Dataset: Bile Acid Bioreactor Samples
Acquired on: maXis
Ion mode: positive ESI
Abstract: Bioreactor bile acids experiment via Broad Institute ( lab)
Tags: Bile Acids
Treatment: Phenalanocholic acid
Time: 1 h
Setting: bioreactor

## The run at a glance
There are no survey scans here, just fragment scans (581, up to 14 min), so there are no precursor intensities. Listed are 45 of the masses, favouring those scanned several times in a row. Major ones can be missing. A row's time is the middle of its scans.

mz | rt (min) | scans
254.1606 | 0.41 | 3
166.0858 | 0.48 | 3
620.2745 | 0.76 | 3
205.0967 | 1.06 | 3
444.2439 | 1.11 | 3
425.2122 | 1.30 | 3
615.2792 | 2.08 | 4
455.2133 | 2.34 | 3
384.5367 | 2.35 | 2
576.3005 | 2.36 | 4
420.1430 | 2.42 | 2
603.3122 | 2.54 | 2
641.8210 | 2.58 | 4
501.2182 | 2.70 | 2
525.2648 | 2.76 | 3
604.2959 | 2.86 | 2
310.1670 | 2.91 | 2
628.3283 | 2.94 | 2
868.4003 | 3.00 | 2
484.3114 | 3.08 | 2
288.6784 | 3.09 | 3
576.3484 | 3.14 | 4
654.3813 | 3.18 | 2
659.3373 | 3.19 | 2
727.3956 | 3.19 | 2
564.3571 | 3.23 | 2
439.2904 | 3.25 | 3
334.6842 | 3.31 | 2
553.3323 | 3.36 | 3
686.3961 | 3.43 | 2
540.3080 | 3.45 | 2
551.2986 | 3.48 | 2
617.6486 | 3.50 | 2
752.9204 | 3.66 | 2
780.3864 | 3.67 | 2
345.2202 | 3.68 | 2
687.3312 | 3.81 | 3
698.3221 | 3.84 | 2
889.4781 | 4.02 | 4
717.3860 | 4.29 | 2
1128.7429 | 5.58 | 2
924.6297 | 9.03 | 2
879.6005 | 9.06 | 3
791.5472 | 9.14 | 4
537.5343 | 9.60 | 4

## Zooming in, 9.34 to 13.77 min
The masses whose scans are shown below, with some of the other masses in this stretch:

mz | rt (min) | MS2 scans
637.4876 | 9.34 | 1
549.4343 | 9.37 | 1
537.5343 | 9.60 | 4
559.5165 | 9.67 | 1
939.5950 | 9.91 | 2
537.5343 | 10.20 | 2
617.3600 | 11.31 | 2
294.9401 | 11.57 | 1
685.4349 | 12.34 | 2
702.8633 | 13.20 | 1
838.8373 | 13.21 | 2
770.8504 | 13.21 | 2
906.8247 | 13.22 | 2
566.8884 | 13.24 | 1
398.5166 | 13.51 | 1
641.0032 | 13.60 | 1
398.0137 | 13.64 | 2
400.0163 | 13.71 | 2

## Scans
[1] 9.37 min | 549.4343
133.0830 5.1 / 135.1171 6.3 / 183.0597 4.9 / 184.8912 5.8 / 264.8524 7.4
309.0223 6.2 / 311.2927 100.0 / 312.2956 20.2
Best ion formula, uncertain: C30H61O8+. This ion alone may not settle the call. Estimated probability 0.88.
Peak assignments:
135.1171: C10H15+
311.2927: C20H39O2+

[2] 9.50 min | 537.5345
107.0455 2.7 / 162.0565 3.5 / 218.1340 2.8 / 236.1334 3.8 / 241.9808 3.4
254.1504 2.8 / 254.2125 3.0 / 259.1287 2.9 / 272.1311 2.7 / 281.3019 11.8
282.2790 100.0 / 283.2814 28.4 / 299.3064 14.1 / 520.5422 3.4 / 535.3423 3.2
Tentatively N-[2-(hexadecanoylamino)ethyl]hexadecanamide, CCCCCCCCCCCCCCCC(=O)NCCNC(=O)CCCCCCCCCCCCCCC or a related isomer (C34H68N2O2, [M+H]+). Estimated probability 0.64.
Peak assignments:
282.2790: C18H36NO+
299.3064: C18H39N2O+

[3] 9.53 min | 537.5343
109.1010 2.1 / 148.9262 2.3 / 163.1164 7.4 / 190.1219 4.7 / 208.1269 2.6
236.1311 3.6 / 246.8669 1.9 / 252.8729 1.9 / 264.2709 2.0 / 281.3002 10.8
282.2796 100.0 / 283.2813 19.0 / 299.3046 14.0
Tentatively N-[2-(hexadecanoylamino)ethyl]hexadecanamide, CCCCCCCCCCCCCCCC(=O)NCCNC(=O)CCCCCCCCCCCCCCC or a related isomer (C34H68N2O2, [M+H]+). Estimated probability 0.67.
Peak assignments:
282.2796: C18H36NO+
299.3046: C18H39N2O+

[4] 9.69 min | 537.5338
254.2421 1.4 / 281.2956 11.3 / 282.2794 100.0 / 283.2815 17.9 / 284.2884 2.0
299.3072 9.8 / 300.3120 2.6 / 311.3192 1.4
Tentatively N-[2-(hexadecanoylamino)ethyl]hexadecanamide, CCCCCCCCCCCCCCCC(=O)NCCNC(=O)CCCCCCCCCCCCCCC or a related isomer (C34H68N2O2, [M+H]+). Estimated probability 0.68.
Peak assignments:
281.2956: C18H37N2+
282.2794: C18H36NO+
299.3072: C18H39N2O+

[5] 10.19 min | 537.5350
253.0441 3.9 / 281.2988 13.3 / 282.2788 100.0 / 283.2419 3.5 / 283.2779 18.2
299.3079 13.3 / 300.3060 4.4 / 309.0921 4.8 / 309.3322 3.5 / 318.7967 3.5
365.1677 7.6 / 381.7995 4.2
Tentatively N-[2-(hexadecanoylamino)ethyl]hexadecanamide, CCCCCCCCCCCCCCCC(=O)NCCNC(=O)CCCCCCCCCCCCCCC or a related isomer (C34H68N2O2, [M+H]+). A better scan would help confirm this. Estimated probability 0.58.
Peak assignments:
282.2788: C18H36NO+
299.3079: C18H39N2O+

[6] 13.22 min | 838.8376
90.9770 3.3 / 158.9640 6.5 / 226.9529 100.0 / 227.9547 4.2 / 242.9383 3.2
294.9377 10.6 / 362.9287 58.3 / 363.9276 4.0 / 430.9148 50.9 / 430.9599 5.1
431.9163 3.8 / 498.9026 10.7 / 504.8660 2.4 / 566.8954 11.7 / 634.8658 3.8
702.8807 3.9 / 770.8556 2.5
Likely salt cluster ion. Estimated probability 0.89.

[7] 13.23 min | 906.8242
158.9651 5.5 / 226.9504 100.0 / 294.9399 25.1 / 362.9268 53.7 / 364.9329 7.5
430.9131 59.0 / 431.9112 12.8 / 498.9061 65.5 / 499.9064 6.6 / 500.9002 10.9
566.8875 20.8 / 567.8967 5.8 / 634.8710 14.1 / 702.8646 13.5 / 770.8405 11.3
Likely salt cluster ion. Estimated probability 0.90.

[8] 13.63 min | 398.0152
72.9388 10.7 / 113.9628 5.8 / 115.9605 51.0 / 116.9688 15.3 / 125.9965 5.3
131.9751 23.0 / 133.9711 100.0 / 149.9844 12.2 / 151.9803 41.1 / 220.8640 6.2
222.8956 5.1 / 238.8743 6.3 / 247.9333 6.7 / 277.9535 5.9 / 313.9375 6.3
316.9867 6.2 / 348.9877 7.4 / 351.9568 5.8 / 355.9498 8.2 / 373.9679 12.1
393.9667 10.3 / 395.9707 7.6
Likely inorganic or metal-containing ion. Estimated probability 0.80.

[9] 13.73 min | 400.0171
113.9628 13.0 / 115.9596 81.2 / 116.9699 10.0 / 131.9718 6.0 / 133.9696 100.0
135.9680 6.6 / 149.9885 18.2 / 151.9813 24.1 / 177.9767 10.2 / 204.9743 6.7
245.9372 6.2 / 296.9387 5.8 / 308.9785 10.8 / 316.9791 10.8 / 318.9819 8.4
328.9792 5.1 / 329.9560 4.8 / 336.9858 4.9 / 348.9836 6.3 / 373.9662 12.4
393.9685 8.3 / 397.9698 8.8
Likely inorganic or metal-containing ion. Estimated probability 0.80.

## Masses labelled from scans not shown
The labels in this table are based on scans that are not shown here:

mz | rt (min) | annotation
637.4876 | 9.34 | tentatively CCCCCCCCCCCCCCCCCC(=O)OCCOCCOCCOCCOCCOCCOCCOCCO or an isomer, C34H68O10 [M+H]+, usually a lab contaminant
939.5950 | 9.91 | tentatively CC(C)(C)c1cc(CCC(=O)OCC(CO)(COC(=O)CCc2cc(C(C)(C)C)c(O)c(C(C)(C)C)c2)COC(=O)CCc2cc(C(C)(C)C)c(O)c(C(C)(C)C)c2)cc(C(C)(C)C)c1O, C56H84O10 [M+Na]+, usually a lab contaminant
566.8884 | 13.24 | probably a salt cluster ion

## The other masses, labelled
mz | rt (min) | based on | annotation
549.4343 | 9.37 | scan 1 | tentatively C30H61O8+
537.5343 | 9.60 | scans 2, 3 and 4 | tentatively N-[2-(hexadecanoylamino)ethyl]hexadecanamide or an isomer, C34H68N2O2 [M+H]+, usually a lab contaminant
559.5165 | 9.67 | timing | probably [M+Na]+ of the molecule that gives 537.5343 (tentatively N-[2-(hexadecanoylamino)ethyl]hexadecanamide or an isomer), usually a lab contaminant
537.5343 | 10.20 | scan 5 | tentatively N-[2-(hexadecanoylamino)ethyl]hexadecanamide or an isomer, C34H68N2O2 [M+H]+, usually a lab contaminant
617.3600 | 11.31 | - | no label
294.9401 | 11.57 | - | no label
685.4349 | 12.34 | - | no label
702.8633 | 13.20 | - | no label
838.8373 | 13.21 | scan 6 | probably a salt cluster ion
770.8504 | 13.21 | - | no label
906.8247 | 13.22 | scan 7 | probably a salt cluster ion
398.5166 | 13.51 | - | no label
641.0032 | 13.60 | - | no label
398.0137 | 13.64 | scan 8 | probably an inorganic or metal-containing ion
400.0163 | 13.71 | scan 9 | probably an inorganic or metal-containing ion

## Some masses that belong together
- At 9.60 min, 2 masses probably come from one molecule, tentatively N-[2-(hexadecanoylamino)ethyl]hexadecanamide or an isomer (C34H68N2O2), usually a lab contaminant: 537.5343 [M+H]+ and 559.5165 [M+Na]+.